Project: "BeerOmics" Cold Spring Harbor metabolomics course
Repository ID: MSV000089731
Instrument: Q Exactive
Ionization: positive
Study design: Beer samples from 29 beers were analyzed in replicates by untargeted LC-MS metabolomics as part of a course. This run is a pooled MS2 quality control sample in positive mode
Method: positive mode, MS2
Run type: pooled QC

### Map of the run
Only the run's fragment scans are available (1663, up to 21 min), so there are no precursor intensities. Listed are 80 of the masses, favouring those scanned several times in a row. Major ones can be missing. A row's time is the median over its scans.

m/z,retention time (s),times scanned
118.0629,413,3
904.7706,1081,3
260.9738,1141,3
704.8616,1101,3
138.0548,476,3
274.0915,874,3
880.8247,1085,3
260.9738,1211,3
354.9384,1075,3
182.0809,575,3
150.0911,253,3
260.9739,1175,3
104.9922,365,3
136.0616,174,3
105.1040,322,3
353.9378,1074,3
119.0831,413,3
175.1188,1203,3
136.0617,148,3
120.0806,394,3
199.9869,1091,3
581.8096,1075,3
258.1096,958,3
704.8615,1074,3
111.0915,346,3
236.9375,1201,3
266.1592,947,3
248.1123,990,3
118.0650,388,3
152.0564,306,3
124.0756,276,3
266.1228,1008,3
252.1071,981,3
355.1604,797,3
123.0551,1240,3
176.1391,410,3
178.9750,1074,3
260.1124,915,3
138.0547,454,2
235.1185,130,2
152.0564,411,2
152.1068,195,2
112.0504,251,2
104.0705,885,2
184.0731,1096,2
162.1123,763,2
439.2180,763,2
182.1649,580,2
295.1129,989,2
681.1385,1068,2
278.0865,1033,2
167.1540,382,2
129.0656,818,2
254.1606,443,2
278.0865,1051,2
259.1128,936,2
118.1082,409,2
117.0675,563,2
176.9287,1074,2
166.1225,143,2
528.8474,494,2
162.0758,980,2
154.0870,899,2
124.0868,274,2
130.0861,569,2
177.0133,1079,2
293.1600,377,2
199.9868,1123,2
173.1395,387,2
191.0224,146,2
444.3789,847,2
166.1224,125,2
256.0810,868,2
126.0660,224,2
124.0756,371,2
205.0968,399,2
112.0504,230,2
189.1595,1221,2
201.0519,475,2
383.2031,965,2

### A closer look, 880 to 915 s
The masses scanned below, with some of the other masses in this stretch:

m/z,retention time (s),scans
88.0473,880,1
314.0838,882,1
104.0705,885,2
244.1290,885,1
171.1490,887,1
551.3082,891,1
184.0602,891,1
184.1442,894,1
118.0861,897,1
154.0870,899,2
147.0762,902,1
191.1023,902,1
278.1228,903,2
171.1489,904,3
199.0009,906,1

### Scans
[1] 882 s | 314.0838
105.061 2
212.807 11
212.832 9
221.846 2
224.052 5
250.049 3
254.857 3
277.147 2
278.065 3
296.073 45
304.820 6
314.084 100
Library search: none. Tentative formulas, best first: C11H17NNaO8+, score 0.33; C9H20N3O5S2+, score 0.10. Neutral losses: H2O to 296.073.

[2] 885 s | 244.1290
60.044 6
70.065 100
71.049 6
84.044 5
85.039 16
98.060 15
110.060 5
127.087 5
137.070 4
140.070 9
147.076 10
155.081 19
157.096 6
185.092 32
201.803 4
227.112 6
Best ion formula, uncertain: C10H18N3O4+. (p = 0.70).
Peak formulas, by exact mass:
  60.044 C2H6NO+
  70.065 C4H8N+
  71.049 C4H7O+
  84.044 C4H6NO+
  85.039 C3H5N2O+
  98.060 C5H8NO+
  110.060 C6H8NO+
  127.087 C6H11N2O+
  137.070 C7H9N2O+
  140.070 C7H10NO2+
  147.076 C5H11N2O3+
  155.081 C7H11N2O2+
  157.096 C7H13N2O2+
  185.092 C8H13N2O3+

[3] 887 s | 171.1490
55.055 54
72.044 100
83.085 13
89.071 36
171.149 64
Likely 3-Cyclohexyl-1,1-dimethylurea, CN(C)C(=O)NC1CCCCC1 (C9H18N2O, [M+H]+). (p = 0.71).
Candidates for C9H18N2O [M+H]+, with the chance of each:
  3-Cyclohexyl-1,1-dimethylurea, CN(C)C(=O)NC1CCCCC1, p=0.71
  none of these, p=0.29
Peak formulas, by exact mass:
  55.055 C4H7+
  72.044 C3H6NO+
  83.085 C6H11+
  89.071 C3H9N2O+
  171.149 C9H19N2O+ (precursor)

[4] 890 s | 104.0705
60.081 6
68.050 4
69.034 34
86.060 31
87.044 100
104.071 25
gamma-Aminobutyric acid, C4H9NO2, [M+H]+, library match (level 2). SMILES C(CCN)C(=O)O Could also be 3-aminoisobutanoic acid (CC(CN)C(=O)O). (Organic acids and derivatives / Carboxylic acids and derivatives).
Peak formulas, by exact mass:
  60.081 C3H10N+
  68.050 C4H6N+
  69.034 C4H5O+
  86.060 C4H8NO+
  87.044 C4H7O2+
  104.071 C4H10NO2+ (precursor)

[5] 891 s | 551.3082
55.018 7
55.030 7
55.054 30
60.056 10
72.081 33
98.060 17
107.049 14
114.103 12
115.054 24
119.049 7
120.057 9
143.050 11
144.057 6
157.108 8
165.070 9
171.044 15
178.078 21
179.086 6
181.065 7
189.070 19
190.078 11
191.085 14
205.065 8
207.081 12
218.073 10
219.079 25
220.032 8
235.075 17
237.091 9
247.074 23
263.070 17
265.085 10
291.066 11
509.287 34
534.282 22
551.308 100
Tentatively Hordatine A, NC(N)=NCCCCNC(=O)C=Cc1ccc2c(c1)C(C(=O)NCCCCN=C(N)N)C(c1ccc(O)cc1)O2 (C28H38N8O4, [M+H]+). (p = 0.67). Likely class: 2-arylbenzofuran flavonoids.
Candidates for C28H38N8O4 [M+H]+, with the chance of each:
  Hordatine A, NC(N)=NCCCCNC(=O)C=Cc1ccc2c(c1)C(C(=O)NCCCCN=C(N)N)C(c1ccc(O)cc1)O2, p=0.67
  none of these, p=0.33
Peak formulas, by exact mass:
  55.018 C3H3O+
  55.030 C2H3N2+
  55.054 C4H7+
  72.081 C4H10N+
  98.060 C5H8NO+
  107.049 C7H7O+
  114.103 C5H12N3+
  115.054 C9H7+
  119.049 C8H7O+
  120.057 C8H8O+•
  143.050 C10H7O+
  144.057 C10H8O+•
  157.108 C6H13N4O+
  165.070 C13H9+
  171.044 C11H7O2+
  178.078 C14H10+•
  179.086 C14H11+
  181.065 C13H9O+
  189.070 C15H9+
  190.078 C15H10+•
  191.085 C15H11+
  205.065 C15H9O+
  207.081 C15H11O+
  218.073 C16H10O+•
  219.079 C16H11O+
  235.075 C16H11O2+
  237.091 C16H13O2+
  247.074 C17H11O2+
  263.070 C17H11O3+
  265.085 C17H13O3+
  509.287 C27H37N6O4+
  534.282 C28H36N7O4+
  551.308 C28H39N8O4+ (precursor)

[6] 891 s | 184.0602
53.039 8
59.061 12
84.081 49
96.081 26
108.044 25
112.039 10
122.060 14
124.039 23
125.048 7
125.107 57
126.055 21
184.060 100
Best ion formula, uncertain: C8H10NO4+. (p = 0.50).
Peak formulas, by exact mass:
  53.039 C4H5+
  84.081 C5H10N+
  96.081 C6H10N+
  108.044 C6H6NO+
  112.039 C5H6NO2+
  122.060 C7H8NO+
  124.039 C6H6NO2+
  126.055 C6H8NO2+
  184.060 C8H10NO4+ (precursor)

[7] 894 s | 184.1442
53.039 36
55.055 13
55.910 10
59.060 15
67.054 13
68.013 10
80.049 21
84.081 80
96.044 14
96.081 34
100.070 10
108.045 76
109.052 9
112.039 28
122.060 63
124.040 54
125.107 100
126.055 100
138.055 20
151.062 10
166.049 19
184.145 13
Best ion formula, uncertain: C9H18N3O+. The call may need more than this one scan.

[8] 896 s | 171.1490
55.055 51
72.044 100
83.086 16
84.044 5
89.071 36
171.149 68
Ion C9H19N2O+, likely [M+H]+ of C9H18N2O; structure open. (p = 0.82).
Candidates for C9H18N2O [M+H]+, with the chance of each:
  3-Cyclohexyl-1,1-dimethylurea, CN(C)C(=O)NC1CCCCC1, p=0.29
  N,N,4,4,6-pentamethyl-5,6-dihydro-1,3-oxazin-2-amine, CC1CC(C)(C)N=C(N(C)C)O1, p=0.10
  none of these, p=0.61
Peak formulas, by exact mass:
  55.055 C4H7+
  72.044 C3H6NO+
  83.086 C6H11+
  84.044 C4H6NO+
  89.071 C3H9N2O+
  171.149 C9H19N2O+ (precursor)

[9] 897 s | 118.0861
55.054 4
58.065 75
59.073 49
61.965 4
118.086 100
Ion formula C5H12NO2+; adduct and structure open. (p = 1.00). Likely class: Carboxylic acids and derivatives.
Peak formulas, by exact mass:
  55.054 C4H7+
  58.065 C3H8N+
  118.086 C5H12NO2+ (precursor)

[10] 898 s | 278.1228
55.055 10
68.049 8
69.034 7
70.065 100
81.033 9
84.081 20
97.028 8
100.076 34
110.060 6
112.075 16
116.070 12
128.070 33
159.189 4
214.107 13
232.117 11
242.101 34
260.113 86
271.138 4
Ion C11H20NO7+, likely [M+H]+ of C11H19NO7; structure open. (p = 1.00). Likely class: Carboxylic acids and derivatives.
Candidates for C11H19NO7 [M+H]+, with the chance of each:
  O=C(CN1CCCC1C(=O)O)C(O)C(O)C(O)CO, p=0.16
  N-(1-Deoxy-1-fructosyl)proline, O=C(O)C1CCCN1CC1(O)OC(CO)C(O)C1O, p=0.15
  O=C(O)C1CCCN1CC1(O)OCC(O)C(O)C1O, p=0.09
  none of these, p=0.60
Peak formulas, by exact mass:
  55.055 C4H7+
  68.049 C4H6N+
  69.034 C4H5O+
  70.065 C4H8N+
  81.033 C5H5O+
  84.081 C5H10N+
  97.028 C5H5O2+
  100.076 C5H10NO+
  110.060 C6H8NO+
  112.075 C6H10NO+
  116.070 C5H10NO2+
  128.070 C6H10NO2+
  214.107 C10H16NO4+
  232.117 C10H18NO5+
  260.113 C11H18NO6+

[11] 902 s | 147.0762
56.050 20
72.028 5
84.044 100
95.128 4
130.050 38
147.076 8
Likely Glutamine, NC(=O)CCC(N)C(=O)O (C5H10N2O3, [M+H]+). (p = 0.75). Likely class: Carboxylic acids and derivatives.
Candidates for C5H10N2O3 [M+H]+, with the chance of each:
  Glutamine, NC(=O)CCC(N)C(=O)O, p=0.75
  [(1R)-1,4-diamino-4-oxobutyl] formate, NC(=O)CCC(N)OC=O, p=0.04
  4-amino-4-formamidobutanoic acid, NC(CCC(=O)O)NC=O, p=0.03
  none of these, p=0.18
Peak formulas, by exact mass:
  56.050 C3H6N+
  84.044 C4H6NO+
  130.050 C5H8NO3+
  147.076 C5H11N2O3+ (precursor)

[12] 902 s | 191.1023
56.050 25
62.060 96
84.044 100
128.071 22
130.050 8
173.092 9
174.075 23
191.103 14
Tentatively n5-(2-hydroxyethyl)-l-glutamine, NC(CCC(=O)NCCO)C(=O)O (C7H14N2O4, [M+H]+). (p = 0.63). Likely class: Carboxylic acids and derivatives.
Candidates for C7H14N2O4 [M+H]+, with the chance of each:
  n5-(2-hydroxyethyl)-l-glutamine, NC(CCC(=O)NCCO)C(=O)O, p=0.63
  2-amino-5-(2-aminoethoxy)-5-oxopentanoic acid, NCCOC(=O)CCC(N)C(=O)O, p=0.12
  none of these, p=0.25
Peak formulas, by exact mass:
  56.050 C3H6N+
  62.060 C2H8NO+
  84.044 C4H6NO+
  128.071 C6H10NO2+
  130.050 C5H8NO3+
  173.092 C7H13N2O3+
  174.075 C7H12NO4+
  191.103 C7H15N2O4+ (precursor)

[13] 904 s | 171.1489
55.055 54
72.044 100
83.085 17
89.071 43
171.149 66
Ion C9H19N2O+, likely [M+H]+ of C9H18N2O; structure open. (p = 0.98).
Candidates for C9H18N2O [M+H]+, with the chance of each:
  3-Cyclohexyl-1,1-dimethylurea, CN(C)C(=O)NC1CCCCC1, p=0.26
  none of these, p=0.74
Peak formulas, by exact mass:
  55.055 C4H7+
  72.044 C3H6NO+
  83.085 C6H11+
  89.071 C3H9N2O+
  171.149 C9H19N2O+ (precursor)

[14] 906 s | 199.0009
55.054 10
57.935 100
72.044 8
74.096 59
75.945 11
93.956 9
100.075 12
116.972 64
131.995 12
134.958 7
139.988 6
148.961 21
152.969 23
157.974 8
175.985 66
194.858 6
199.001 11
Reads as inorganic or metal-containing ion. (p = 0.80)

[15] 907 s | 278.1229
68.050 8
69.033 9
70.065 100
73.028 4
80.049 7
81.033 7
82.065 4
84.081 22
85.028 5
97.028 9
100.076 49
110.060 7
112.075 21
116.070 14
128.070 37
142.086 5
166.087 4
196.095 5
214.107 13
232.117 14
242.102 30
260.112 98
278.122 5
Ion C11H20NO7+, likely [M+H]+ of C11H19NO7; structure open. (p = 1.00). Likely class: Carboxylic acids and derivatives.
Candidates for C11H19NO7 [M+H]+, with the chance of each:
  O=C(CN1CCCC1C(=O)O)C(O)C(O)C(O)CO, p=0.16
  N-(1-Deoxy-1-fructosyl)proline, O=C(O)C1CCCN1CC1(O)OC(CO)C(O)C1O, p=0.15
  O=C(O)C1CCCN1CC1(O)OCC(O)C(O)C1O, p=0.09
  none of these, p=0.60
Peak formulas, by exact mass:
  68.050 C4H6N+
  69.033 C4H5O+
  70.065 C4H8N+
  73.028 C3H5O2+
  80.049 C5H6N+
  81.033 C5H5O+
  82.065 C5H8N+
  84.081 C5H10N+
  85.028 C4H5O2+
  97.028 C5H5O2+
  100.076 C5H10NO+
  110.060 C6H8NO+
  112.075 C6H10NO+
  116.070 C5H10NO2+
  128.070 C6H10NO2+
  142.086 C7H12NO2+
  166.087 C9H12NO2+
  214.107 C10H16NO4+
  232.117 C10H18NO5+
  242.102 C11H16NO5+
  260.112 C11H18NO6+
  278.122 C11H20NO7+ (precursor)

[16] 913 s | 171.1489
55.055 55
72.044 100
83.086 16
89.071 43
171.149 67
Ion C9H19N2O+, likely [M+H]+ of C9H18N2O; structure open. (p = 0.98).
Candidates for C9H18N2O [M+H]+, with the chance of each:
  3-Cyclohexyl-1,1-dimethylurea, CN(C)C(=O)NC1CCCCC1, p=0.26
  none of these, p=0.74
Peak formulas, by exact mass:
  55.055 C4H7+
  72.044 C3H6NO+
  83.086 C6H11+
  89.071 C3H9N2O+
  171.149 C9H19N2O+ (precursor)

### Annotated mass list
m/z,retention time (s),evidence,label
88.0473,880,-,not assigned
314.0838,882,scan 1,not assigned
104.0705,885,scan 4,"putatively gamma-Aminobutyric acid or an isomer, C4H9NO2 [M+H]+"
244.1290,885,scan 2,tentatively C10H18N3O4+
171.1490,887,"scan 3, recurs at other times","likely 3-Cyclohexyl-1,1-dimethylurea, C9H18N2O [M+H]+ (perhaps background, or a peak's tail)"
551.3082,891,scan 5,"tentatively Hordatine A, C28H38N8O4 [M+H]+"
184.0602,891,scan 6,tentatively C8H10NO4+
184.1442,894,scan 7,tentatively C9H18N3O+
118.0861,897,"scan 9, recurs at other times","C5H12NO2+ (perhaps background, or a peak's tail)"
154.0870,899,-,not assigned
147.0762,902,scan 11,"likely Glutamine, C5H10N2O3 [M+H]+"
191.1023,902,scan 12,"tentatively n5-(2-hydroxyethyl)-l-glutamine, C7H14N2O4 [M+H]+"
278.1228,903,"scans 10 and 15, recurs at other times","probably C11H19NO7 [M+H]+ (perhaps background, or a peak's tail)"
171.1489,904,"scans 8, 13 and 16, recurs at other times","probably C9H18N2O [M+H]+ (perhaps background, or a peak's tail)"
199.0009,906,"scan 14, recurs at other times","probably an inorganic or metal-containing ion (perhaps background, or a peak's tail)"